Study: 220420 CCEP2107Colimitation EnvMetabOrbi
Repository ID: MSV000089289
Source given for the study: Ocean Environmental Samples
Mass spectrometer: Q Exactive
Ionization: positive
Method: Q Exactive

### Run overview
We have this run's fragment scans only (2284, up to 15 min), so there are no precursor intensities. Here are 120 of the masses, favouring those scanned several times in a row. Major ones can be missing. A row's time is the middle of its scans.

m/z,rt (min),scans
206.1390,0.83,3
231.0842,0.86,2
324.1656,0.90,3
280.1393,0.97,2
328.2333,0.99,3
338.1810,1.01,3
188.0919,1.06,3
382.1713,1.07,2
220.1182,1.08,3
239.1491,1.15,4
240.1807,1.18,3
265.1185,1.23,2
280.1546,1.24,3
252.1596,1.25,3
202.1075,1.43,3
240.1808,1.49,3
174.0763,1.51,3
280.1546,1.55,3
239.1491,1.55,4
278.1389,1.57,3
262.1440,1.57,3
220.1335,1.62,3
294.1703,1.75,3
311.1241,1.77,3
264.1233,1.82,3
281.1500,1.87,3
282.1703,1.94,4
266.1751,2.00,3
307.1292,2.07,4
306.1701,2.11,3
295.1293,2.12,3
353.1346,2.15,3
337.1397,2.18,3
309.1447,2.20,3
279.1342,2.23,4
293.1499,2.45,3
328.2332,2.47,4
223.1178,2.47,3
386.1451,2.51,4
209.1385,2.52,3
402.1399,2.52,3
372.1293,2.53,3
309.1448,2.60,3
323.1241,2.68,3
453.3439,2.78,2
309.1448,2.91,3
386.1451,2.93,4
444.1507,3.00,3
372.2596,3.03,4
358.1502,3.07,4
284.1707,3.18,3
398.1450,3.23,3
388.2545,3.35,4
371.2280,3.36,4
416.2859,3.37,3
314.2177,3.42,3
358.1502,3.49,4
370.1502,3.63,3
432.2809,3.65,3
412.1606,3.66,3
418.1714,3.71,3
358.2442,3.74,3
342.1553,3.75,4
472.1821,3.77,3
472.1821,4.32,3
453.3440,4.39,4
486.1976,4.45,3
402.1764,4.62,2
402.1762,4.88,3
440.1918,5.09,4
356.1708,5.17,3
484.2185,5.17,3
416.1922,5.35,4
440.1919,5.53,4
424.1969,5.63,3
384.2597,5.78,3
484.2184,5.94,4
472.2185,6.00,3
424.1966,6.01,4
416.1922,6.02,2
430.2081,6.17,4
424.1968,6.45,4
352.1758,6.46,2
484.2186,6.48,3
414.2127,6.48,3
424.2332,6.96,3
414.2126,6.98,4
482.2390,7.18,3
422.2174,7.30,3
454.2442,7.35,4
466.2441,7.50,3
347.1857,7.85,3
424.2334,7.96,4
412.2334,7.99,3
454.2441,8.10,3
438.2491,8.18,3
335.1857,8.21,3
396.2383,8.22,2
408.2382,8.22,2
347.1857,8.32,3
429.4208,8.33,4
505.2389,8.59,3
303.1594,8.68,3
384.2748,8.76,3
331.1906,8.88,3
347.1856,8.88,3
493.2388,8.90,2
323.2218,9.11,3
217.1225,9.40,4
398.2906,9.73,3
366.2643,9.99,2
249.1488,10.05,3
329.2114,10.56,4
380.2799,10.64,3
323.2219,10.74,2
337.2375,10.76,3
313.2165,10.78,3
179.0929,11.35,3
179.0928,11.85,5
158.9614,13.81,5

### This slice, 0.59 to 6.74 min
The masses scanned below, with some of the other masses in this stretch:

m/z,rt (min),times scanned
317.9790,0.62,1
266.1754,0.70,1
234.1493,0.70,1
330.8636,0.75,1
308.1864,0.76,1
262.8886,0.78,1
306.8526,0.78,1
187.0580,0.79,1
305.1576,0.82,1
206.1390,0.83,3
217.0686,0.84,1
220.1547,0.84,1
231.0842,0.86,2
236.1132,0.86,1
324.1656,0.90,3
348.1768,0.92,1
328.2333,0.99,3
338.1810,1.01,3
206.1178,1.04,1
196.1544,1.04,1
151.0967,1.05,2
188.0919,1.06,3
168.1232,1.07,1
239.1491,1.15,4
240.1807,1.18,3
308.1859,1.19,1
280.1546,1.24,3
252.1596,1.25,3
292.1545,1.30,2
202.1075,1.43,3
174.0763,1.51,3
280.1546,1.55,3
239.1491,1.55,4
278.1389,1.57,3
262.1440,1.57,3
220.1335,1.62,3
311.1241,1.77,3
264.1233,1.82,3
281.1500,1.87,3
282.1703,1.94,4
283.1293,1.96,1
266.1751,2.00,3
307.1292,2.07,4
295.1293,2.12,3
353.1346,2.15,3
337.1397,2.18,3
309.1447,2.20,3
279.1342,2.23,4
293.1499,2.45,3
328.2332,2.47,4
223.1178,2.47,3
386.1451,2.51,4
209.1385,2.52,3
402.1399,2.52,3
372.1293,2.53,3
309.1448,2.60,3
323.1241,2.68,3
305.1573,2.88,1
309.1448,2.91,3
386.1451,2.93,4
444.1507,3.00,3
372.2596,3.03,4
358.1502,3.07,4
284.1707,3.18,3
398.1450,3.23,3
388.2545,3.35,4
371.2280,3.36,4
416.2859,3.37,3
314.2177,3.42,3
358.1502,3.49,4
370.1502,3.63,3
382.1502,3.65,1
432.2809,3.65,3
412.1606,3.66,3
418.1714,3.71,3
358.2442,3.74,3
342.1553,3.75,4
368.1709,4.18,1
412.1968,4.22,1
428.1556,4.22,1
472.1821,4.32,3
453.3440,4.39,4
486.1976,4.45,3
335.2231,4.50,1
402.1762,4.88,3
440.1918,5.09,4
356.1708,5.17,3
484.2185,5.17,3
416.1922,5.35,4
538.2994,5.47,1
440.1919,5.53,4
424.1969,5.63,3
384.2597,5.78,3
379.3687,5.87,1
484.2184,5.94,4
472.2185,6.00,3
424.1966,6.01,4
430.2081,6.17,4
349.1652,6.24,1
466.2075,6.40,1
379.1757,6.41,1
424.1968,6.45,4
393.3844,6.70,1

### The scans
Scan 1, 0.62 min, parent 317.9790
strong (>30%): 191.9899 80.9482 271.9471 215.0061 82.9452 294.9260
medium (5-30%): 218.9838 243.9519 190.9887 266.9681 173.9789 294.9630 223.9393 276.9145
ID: Likely inorganic or metal-containing ion. (p = 0.65)

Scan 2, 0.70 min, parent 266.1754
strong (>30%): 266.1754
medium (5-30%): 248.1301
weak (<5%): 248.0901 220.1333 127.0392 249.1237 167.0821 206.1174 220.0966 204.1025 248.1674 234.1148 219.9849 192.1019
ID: Ion formula probably C15H24NO3+.

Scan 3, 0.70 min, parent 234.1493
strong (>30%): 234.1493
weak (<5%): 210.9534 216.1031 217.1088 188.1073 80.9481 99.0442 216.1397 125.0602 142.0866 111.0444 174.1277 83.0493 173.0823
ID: Ion formula probably C14H20NO2+. (p = 0.79).
Fragment ions: 234.1493 C14H20NO2+ (precursor); 188.1073 C12H14NO+ loss of C2H6O; 174.1277 C12H16N+ loss of C2H4O2; 142.0866 C7H12NO2+ loss of C7H8; 125.0602 C7H9O2+; 111.0444 C6H7O2+; 99.0442 C5H7O2+; 83.0493 C5H7O+

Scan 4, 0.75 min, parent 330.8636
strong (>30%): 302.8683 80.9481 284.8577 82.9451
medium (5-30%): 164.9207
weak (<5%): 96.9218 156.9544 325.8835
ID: Likely inorganic or metal-containing ion. (p = 0.80)

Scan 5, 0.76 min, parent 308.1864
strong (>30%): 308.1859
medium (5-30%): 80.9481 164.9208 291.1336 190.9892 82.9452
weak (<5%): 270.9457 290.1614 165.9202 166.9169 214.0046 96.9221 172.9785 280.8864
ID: Ion formula probably C17H26NO4+. A better scan would help confirm this.

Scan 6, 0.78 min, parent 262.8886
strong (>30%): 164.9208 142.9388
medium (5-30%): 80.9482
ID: Likely inorganic or metal-containing ion. (p = 0.80)

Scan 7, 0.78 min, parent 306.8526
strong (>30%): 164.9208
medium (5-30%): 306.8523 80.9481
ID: Likely inorganic or metal-containing ion. (p = 0.80)

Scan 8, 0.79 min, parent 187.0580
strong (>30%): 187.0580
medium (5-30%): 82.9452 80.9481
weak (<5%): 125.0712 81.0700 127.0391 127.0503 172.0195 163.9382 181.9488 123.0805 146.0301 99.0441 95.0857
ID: Ion formula probably C6H12NaO5+.

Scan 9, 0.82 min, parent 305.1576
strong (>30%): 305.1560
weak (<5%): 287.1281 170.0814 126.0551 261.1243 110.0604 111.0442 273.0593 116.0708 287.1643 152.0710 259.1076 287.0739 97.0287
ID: Ion formula probably C12H26NaO7+. This ion alone may not settle the call.

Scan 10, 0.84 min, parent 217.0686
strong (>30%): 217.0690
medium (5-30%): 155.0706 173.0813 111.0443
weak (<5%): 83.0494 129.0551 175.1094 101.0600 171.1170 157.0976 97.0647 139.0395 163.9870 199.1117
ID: Ion C7H14NaO6+, likely [M+Na]+ of C7H14O6; structure open.

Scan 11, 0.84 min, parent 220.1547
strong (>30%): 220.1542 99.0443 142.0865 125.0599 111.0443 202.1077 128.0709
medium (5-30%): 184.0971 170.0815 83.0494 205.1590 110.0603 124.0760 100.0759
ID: Ion C10H22NO4+, likely [M+H]+ of C10H21NO4; structure open. (p = 0.77).
Fragment ions: 220.1542 C10H22NO4+ (precursor); 142.0865 C7H12NO2+; 125.0599 C7H9O2+; 124.0760 C7H10NO+; 111.0443 C6H7O2+; 110.0603 C6H8NO+; 100.0759 C5H10NO+; 99.0443 C5H7O2+; 83.0494 C5H7O+

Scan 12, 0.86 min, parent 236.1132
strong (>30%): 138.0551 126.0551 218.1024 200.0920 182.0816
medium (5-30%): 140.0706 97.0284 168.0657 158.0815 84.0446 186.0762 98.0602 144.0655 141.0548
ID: [M+H]+ of C9H17NO6; probably Methyl 2-acetamido-2-deoxy-glucopyranoside, COC1OC(CO)C(O)C(O)C1NC(C)=O or a near isomer. (p = 0.76). Class: Organooxygen compounds.
Fragment ions: 218.1024 C9H16NO5+ loss of H2O; 200.0920 C9H14NO4+ loss of 2 H2O; 186.0762 C8H12NO4+; 182.0816 C9H12NO3+ loss of 3 H2O; 168.0657 C8H10NO3+; 158.0815 C7H12NO3+ loss of C2H6O3; 144.0655 C6H10NO3+ loss of C3H8O3; 141.0548 C7H9O3+; 140.0706 C7H10NO2+; 138.0551 C7H8NO2+; 126.0551 C6H8NO2+; 98.0602 C5H8NO+; 97.0284 C5H5O2+; 84.0446 C4H6NO+

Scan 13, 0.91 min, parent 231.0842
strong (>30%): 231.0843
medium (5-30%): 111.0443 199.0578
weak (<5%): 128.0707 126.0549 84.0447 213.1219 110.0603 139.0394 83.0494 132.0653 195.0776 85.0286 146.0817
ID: Mass differences fit CH4O to 199.0578. Fragments with one fitting formula: 128.0707 C6H10NO2+, 126.0549 C6H8NO2+, 110.0603 C6H8NO+, 84.0447 C4H6NO+. Often a marker: 84.0447 (glutamate or glutamine fragment); isomers are possible.

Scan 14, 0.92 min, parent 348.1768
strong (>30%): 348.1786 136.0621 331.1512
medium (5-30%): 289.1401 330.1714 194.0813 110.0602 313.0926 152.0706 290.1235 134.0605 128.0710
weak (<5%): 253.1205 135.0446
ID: Ion formula probably C14H26N3O7+. (p = 0.52).
Fragment ions: 348.1786 C14H26N3O7+ (precursor); 331.1512 C14H23N2O7+ loss of NH3; 290.1235 C12H20NO7+ loss of C2H6N2; 289.1401 C12H21N2O6+ loss of C2H5NO; 152.0706 C8H10NO2+; 135.0446 C8H7O2+; 134.0605 C8H8NO+; 128.0710 C6H10NO2+; 110.0602 C6H8NO+

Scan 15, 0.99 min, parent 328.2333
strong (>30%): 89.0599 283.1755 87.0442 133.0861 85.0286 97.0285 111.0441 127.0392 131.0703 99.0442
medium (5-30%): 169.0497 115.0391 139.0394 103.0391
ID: [M+NH4]+ of C14H30O7; best candidate, uncertain: CCOCCOCCOCCOCCOCCOCCO. A better scan would help confirm this. (p = 0.57).
Fragment ions: 283.1755 C12H27O7+ loss of C2H7N; 139.0394 C7H7O3+; 133.0861 C6H13O3+; 131.0703 C6H11O3+; 127.0392 C6H7O3+; 115.0391 C5H7O3+; 111.0441 C6H7O2+; 103.0391 C4H7O3+; 99.0442 C5H7O2+; 97.0285 C5H5O2+; 89.0599 C4H9O2+; 87.0442 C4H7O2+; 85.0286 C4H5O2+
Possible structures for C14H30O7 [M+NH4]+ (probability): CCOCCOCCOCCOCCOCCOCCO (0.57); not listed (0.43)

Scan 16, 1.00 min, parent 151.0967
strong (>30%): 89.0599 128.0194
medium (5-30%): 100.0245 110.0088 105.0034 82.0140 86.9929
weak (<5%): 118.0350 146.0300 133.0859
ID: Likely Triethylene glycol, OCCOCCOCCO (C6H14O4, [M+H]+).

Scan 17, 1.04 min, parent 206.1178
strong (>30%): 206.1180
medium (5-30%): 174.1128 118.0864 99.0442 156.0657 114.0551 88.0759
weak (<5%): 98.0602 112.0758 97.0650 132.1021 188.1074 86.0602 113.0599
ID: Ion formula probably C12H16NO2+. (p = 0.81).
Fragment ions: 206.1180 C12H16NO2+ (precursor); 188.1074 C12H14NO+ loss of H2O; 118.0864 C5H12NO2+ loss of C7H4; 114.0551 C5H8NO2+ loss of C7H8; 113.0599 C6H9O2+ loss of C6H7N; 112.0758 C6H10NO+ loss of C6H6O; 99.0442 C5H7O2+; 98.0602 C5H8NO+; 97.0650 C6H9O+; 88.0759 C4H10NO+; 86.0602 C4H8NO+

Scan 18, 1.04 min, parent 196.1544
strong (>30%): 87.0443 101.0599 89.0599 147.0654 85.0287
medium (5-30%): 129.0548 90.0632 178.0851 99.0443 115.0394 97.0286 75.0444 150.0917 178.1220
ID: Ion formula probably C8H22NO4+. (p = 0.68).
Fragment ions: 101.0599 C5H9O2+; 99.0443 C5H7O2+; 89.0599 C4H9O2+; 87.0443 C4H7O2+; 85.0287 C4H5O2+; 75.0444 C3H7O2+

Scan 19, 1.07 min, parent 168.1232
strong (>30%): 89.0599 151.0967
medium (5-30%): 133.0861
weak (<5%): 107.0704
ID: Elutes with scan 16, and together they fit one molecule, C6H14O4, as [M+H]+ there and [M+NH4]+ here. Likely Triethylene glycol, OCCOCCOCCO (C6H14O4, [M+NH4]+). (p = 0.81). Class: Organooxygen compounds.
Fragment ions: 151.0967 C6H15O4+ loss of NH3; 133.0861 C6H13O3+ loss of H2O + NH3; 107.0704 C4H11O3+ (piece *OCCOCCO); 89.0599 C4H9O2+ (piece *CCOCCO)
Possible structures for C6H14O4 [M+NH4]+ (probability): Triethylene glycol, OCCOCCOCCO (0.81); not listed (0.19)

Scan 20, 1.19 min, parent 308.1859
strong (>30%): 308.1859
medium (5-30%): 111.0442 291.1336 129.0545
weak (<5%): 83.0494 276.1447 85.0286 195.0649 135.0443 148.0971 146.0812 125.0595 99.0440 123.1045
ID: Ion formula probably C17H26NO4+. A better scan would help confirm this. (p = 0.79).
Fragment ions: 308.1859 C17H26NO4+ (precursor); 195.0649 C10H11O4+; 148.0971 C6H14NO3+; 146.0812 C6H12NO3+; 135.0443 C8H7O2+; 129.0545 C6H9O3+; 125.0595 C7H9O2+; 111.0442 C6H7O2+; 99.0440 C5H7O2+; 85.0286 C4H5O2+; 83.0494 C5H7O+
Possible structures for C17H25NO4 [M+H]+ (probability): 9-Methylstreptimidone, CC=CC(C)=CC(C)C(=O)CC(O)CC1CC(=O)NC(=O)C1 (0.13); not listed (0.87)

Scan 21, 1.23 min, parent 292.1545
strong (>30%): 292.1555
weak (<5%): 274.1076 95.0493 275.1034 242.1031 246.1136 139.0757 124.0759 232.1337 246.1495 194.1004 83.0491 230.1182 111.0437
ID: Ion C16H22NO4+, likely [M+H]+ of C16H21NO4; structure open. (p = 0.78).
Fragment ions: 292.1555 C16H22NO4+ (precursor); 246.1495 C15H20NO2+ loss of CH2O2; 246.1136 C14H16NO3+ loss of C2H6O; 232.1337 C14H18NO2+ loss of C2H4O2; 230.1182 C14H16NO2+ loss of C2H6O2; 139.0757 C8H11O2+; 124.0759 C7H10NO+; 111.0437 C6H7O2+; 95.0493 C6H7O+; 83.0491 C5H7O+

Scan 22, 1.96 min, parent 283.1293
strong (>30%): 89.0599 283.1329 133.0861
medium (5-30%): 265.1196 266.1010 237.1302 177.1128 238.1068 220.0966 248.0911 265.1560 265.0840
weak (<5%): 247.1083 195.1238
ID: Tentative formulas, best first: C13H19N2O5+ 0.95. If right, neutral C13H18N2O5, [M+H]+. Under C13H19N2O5+: peaks explained: 265.1196 C13H17N2O4+, 248.0911 C13H14NO4+, 247.1083 C13H15N2O3+, 238.1068 C12H16NO4+, 220.0966 C12H14NO3+, 133.0861 C6H13O3+, 89.0599 C4H9O2+. Mass differences fit H2O to 265.1196.

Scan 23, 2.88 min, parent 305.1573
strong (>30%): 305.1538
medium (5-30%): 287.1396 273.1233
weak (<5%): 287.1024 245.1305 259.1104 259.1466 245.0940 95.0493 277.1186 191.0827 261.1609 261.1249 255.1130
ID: Probably not a sample metabolite as such: calcium adduct ion, CaC12H29N2O2S+. (p = 0.54)

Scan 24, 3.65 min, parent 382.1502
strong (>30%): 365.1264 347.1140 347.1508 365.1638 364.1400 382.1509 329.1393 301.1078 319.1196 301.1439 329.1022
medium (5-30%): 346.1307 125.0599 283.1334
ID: Composition C18H24NO8+; not identified further. (p = 1.00).
Fragment ions: 382.1509 C18H24NO8+ (precursor); 364.1400 C18H22NO7+ loss of H2O; 347.1140 C18H19O7+ loss of H2O + NH3; 329.1022 C18H17O6+ loss of 2 H2O + NH3; 301.1078 C17H17O5+; 125.0599 C7H9O2+

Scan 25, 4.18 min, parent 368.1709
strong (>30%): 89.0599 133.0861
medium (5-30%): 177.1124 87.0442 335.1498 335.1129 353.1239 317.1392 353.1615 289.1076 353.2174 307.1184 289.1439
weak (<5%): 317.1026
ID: Ion C18H26NO7+, likely [M+NH4]+ of C18H22O7; structure open. (p = 0.81).
Fragment ions: 307.1184 C16H19O6+ loss of C2H7NO; 289.1439 C17H21O4+ loss of CH5NO3; 289.1076 C16H17O5+; 177.1124 C8H17O4+; 133.0861 C6H13O3+; 89.0599 C4H9O2+; 87.0442 C4H7O2+

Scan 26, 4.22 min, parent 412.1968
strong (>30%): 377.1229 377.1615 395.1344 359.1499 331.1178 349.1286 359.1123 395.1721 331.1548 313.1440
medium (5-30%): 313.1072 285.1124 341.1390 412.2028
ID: Ion C20H30NO8+, likely [M+NH4]+ of C20H26O8; structure open. (p = 0.96).
Fragment ions: 359.1499 C20H23O6+ loss of 2 H2O + NH3; 349.1286 C18H21O7+; 341.1390 C20H21O5+; 331.1548 C19H23O5+; 331.1178 C18H19O6+; 313.1440 C19H21O4+; 313.1072 C18H17O5+; 285.1124 C17H17O4+

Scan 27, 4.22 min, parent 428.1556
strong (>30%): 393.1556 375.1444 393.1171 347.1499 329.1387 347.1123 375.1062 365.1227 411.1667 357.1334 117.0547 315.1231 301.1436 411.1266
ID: Ion C19H26NO10+, likely [M+NH4]+ of C19H22O10; structure open. (p = 0.91).
Fragment ions: 365.1227 C18H21O8+ loss of CH5NO2; 347.1123 C18H19O7+; 315.1231 C18H19O5+; 301.1436 C18H21O4+; 117.0547 C5H9O3+

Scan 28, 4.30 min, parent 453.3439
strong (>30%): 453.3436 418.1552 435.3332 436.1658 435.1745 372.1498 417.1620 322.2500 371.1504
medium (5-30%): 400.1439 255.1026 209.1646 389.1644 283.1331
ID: Composition C24H45N4O4+; not identified further. A better scan would help confirm this. Much of the strong signal is not assigned to this ion.

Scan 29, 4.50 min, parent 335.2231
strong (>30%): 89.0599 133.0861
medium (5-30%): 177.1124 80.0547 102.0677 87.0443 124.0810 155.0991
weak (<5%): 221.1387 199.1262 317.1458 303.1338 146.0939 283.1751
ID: Ion C20H31O4+, likely [M+H]+ of C20H30O4; structure open. (p = 0.77).
Fragment ions: 87.0443 C4H7O2+
Possible structures for C20H30O4 [M+H]+ (probability): Prostaglandin J2, CCCCCC(O)C=CC1C(=O)C=CC1CC=CCCCC(=O)O (0.28); not listed (0.72)

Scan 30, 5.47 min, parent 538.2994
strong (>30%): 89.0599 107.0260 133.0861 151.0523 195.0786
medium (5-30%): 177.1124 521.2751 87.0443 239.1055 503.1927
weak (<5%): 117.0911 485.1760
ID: Ion C22H49ClNO11+, likely [M+NH4]+ of C22H45ClO11; structure open. (p = 0.96).
Fragment ions: 239.1055 C10H20ClO4+; 195.0786 C8H16ClO3+; 177.1124 C8H17O4+; 151.0523 C6H12ClO2+; 133.0861 C6H13O3+; 117.0911 C6H13O2+; 107.0260 C4H8ClO+; 89.0599 C4H9O2+; 87.0443 C4H7O2+
Possible structures for C22H45ClO11 [M+NH4]+ (probability): OCCOCCOCCOCCOCCOCCOCCOCCOCCOCCOCCCl (0.46); not listed (0.54)

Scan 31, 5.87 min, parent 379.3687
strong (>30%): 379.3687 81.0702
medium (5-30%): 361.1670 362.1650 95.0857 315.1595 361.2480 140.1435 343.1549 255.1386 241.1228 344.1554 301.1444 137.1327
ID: Fragments with one fitting formula: 140.1435 C9H18N+, 137.1327 C10H17+, 95.0857 C7H11+, 81.0702 C6H9+.

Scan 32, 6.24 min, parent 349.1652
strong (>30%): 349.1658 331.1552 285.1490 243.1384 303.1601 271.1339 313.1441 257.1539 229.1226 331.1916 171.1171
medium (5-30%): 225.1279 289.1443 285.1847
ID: Composition C19H25O6+; not identified further. (p = 1.00).
Fragment ions: 349.1658 C19H25O6+ (precursor); 331.1552 C19H23O5+ loss of H2O; 313.1441 C19H21O4+ loss of 2 H2O; 303.1601 C18H23O4+ loss of CH2O2; 289.1443 C17H21O4+ loss of C2H4O2; 285.1490 C18H21O3+ loss of CH2O2 + H2O; 271.1339 C17H19O3+ loss of C2H6O3; 257.1539 C17H21O2+ loss of C2H4O4; 243.1384 C16H19O2+; 229.1226 C15H17O2+; 225.1279 C16H17O+; 171.1171 C13H15+

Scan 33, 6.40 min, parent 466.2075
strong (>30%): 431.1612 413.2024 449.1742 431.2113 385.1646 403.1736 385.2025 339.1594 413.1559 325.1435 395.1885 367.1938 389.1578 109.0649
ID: Ion C23H32NO9+, likely [M+NH4]+ of C23H28O9; structure open. (p = 0.91).
Fragment ions: 385.1646 C22H25O6+; 339.1594 C21H23O4+; 325.1435 C20H21O4+; 109.0649 C7H9O+

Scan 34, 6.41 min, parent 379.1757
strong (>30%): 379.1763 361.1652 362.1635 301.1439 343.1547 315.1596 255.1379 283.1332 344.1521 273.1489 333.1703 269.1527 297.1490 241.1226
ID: Ion C20H27O7+, likely [M+H]+ of C20H26O7; structure open. (p = 0.95).
Fragment ions: 379.1763 C20H27O7+ (precursor); 361.1652 C20H25O6+ loss of H2O; 343.1547 C20H23O5+ loss of 2 H2O; 333.1703 C19H25O5+ loss of CH2O2; 315.1596 C19H23O4+ loss of CH2O2 + H2O; 301.1439 C18H21O4+ loss of C2H6O3; 297.1490 C19H21O3+; 283.1332 C18H19O3+; 273.1489 C17H21O3+; 255.1379 C17H19O2+; 241.1226 C16H17O2+
Possible structures for C20H26O7 [M+H]+ (probability): Chaparrinone, CC1=CC(=O)C(O)C2(C)C1CC1OC(=O)CC3C(C)C(O)C4(O)OCC13C42 (0.09); COC1=C(CO)C2CC(=O)OC3CC4CCC(O)C(=O)C4(C)C(C1=O)C32C (0.05); not listed (0.86)

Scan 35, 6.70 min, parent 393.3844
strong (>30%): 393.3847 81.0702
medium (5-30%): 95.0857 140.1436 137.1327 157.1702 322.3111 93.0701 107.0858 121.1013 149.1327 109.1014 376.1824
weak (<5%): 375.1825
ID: Ion C25H49N2O+, likely [M+H]+ of C25H48N2O; structure open. (p = 0.84).
Fragment ions: 393.3847 C25H49N2O+ (precursor); 322.3111 C21H40NO+ loss of C4H9N; 157.1702 C9H21N2+; 149.1327 C11H17+; 140.1436 C9H18N+; 137.1327 C10H17+; 121.1013 C9H13+; 109.1014 C8H13+; 107.0858 C8H11+; 95.0857 C7H11+; 93.0701 C7H9+; 81.0702 C6H9+

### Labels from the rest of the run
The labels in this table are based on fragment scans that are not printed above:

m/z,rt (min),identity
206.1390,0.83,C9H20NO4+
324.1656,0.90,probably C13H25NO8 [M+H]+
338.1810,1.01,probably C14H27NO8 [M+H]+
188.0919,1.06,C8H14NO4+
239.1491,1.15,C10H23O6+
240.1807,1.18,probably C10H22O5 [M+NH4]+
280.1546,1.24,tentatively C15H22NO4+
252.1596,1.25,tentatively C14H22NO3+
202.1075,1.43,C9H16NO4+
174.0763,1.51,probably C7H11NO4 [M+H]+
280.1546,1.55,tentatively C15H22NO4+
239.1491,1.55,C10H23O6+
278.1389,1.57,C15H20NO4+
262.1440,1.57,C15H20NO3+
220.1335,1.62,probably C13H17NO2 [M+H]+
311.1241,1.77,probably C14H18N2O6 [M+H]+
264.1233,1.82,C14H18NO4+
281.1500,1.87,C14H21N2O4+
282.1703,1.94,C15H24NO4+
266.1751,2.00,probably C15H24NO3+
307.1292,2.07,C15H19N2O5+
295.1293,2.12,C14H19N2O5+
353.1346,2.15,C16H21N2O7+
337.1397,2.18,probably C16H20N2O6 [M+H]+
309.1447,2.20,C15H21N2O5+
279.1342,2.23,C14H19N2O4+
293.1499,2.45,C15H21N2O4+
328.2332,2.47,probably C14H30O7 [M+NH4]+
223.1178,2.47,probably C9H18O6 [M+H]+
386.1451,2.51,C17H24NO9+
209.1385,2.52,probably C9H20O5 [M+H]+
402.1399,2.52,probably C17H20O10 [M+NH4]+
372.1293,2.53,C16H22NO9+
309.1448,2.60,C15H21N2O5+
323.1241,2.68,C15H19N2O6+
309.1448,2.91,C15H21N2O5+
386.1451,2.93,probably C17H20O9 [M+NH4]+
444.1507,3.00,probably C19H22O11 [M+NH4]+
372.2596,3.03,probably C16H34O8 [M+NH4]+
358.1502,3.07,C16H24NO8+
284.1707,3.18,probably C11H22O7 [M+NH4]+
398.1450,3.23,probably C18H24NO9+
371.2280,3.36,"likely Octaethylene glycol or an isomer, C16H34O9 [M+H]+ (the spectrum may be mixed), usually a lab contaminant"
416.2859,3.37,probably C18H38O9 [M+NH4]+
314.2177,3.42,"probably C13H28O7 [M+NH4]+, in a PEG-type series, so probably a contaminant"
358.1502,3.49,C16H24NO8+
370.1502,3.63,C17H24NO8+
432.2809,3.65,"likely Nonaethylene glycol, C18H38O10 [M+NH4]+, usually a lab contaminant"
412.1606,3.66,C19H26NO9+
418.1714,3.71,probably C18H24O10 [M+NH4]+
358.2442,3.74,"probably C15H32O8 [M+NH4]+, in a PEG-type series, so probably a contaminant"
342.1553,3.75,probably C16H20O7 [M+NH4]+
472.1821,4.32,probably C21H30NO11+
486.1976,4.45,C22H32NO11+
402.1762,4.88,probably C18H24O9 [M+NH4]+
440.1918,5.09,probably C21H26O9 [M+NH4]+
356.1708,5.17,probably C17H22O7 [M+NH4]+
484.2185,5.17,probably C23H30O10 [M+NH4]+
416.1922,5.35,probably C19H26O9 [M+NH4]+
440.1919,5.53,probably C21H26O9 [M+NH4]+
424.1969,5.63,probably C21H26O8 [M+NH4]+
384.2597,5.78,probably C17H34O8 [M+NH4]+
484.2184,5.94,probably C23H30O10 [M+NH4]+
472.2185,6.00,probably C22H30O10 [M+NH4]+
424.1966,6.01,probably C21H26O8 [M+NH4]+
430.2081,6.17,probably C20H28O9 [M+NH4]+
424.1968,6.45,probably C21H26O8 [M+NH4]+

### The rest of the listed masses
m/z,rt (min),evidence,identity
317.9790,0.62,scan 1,probably an inorganic or metal-containing ion
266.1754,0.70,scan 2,tentatively C15H24NO3+
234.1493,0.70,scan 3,tentatively C14H20NO2+
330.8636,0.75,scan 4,probably an inorganic or metal-containing ion
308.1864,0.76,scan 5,tentatively C17H26NO4+
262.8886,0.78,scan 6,probably an inorganic or metal-containing ion
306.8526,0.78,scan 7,probably an inorganic or metal-containing ion
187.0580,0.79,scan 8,tentatively C6H12NaO5+
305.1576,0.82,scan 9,tentatively C12H26NaO7+
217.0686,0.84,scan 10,probably C7H14O6 [M+Na]+
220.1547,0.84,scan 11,probably C10H21NO4 [M+H]+
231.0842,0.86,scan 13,unlabelled
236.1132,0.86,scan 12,"likely Methyl 2-acetamido-2-deoxy-glucopyranoside or an isomer, C9H17NO6 [M+H]+"
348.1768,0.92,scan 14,tentatively C14H26N3O7+
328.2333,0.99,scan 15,"tentatively CCOCCOCCOCCOCCOCCOCCO, C14H30O7 [M+NH4]+, usually a lab contaminant"
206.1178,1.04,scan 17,tentatively C12H16NO2+
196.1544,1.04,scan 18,tentatively C8H22NO4+
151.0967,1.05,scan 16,"likely Triethylene glycol, C6H14O4 [M+H]+, usually a lab contaminant"
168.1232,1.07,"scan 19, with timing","probably [M+NH4]+ of the molecule that gives 151.0967 (likely Triethylene glycol), usually a lab contaminant"
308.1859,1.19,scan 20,tentatively C17H26NO4+
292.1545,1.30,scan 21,probably C16H21NO4 [M+H]+
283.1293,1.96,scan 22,unlabelled
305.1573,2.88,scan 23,probably a calcium adduct ion
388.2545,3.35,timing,"probably [M+NH4]+ of the molecule that gives 371.2280 (likely Octaethylene glycol or an isomer), usually a lab contaminant"
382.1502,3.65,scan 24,C18H24NO8+
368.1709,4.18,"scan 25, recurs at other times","probably C18H22O7 [M+NH4]+ (perhaps background, or a peak's tail)"
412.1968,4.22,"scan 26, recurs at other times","probably C20H26O8 [M+NH4]+ (perhaps background, or a peak's tail)"
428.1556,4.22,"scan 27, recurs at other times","probably C19H22O10 [M+NH4]+ (perhaps background, or a peak's tail)"
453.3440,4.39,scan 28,probably C24H45N4O4+ (the spectrum may be mixed)
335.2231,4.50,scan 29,probably C20H30O4 [M+H]+
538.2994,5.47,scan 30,"probably C22H45ClO11 [M+NH4]+, in a PEG-type series, so probably a contaminant"
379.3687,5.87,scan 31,unlabelled
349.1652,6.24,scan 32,C19H25O6+
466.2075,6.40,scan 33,probably C23H28O9 [M+NH4]+
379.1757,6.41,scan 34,probably C20H26O7 [M+H]+
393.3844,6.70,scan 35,probably C25H48N2O [M+H]+

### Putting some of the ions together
- At 1.05 min, 2 masses probably come from one molecule, likely Triethylene glycol (C6H14O4), usually a lab contaminant: 151.0967 [M+H]+ and 168.1232 [M+NH4]+.
- At 3.36 min, 2 masses probably come from one molecule, likely Octaethylene glycol or an isomer (C16H34O9), usually a lab contaminant: 371.2280 [M+H]+ and 388.2545 [M+NH4]+.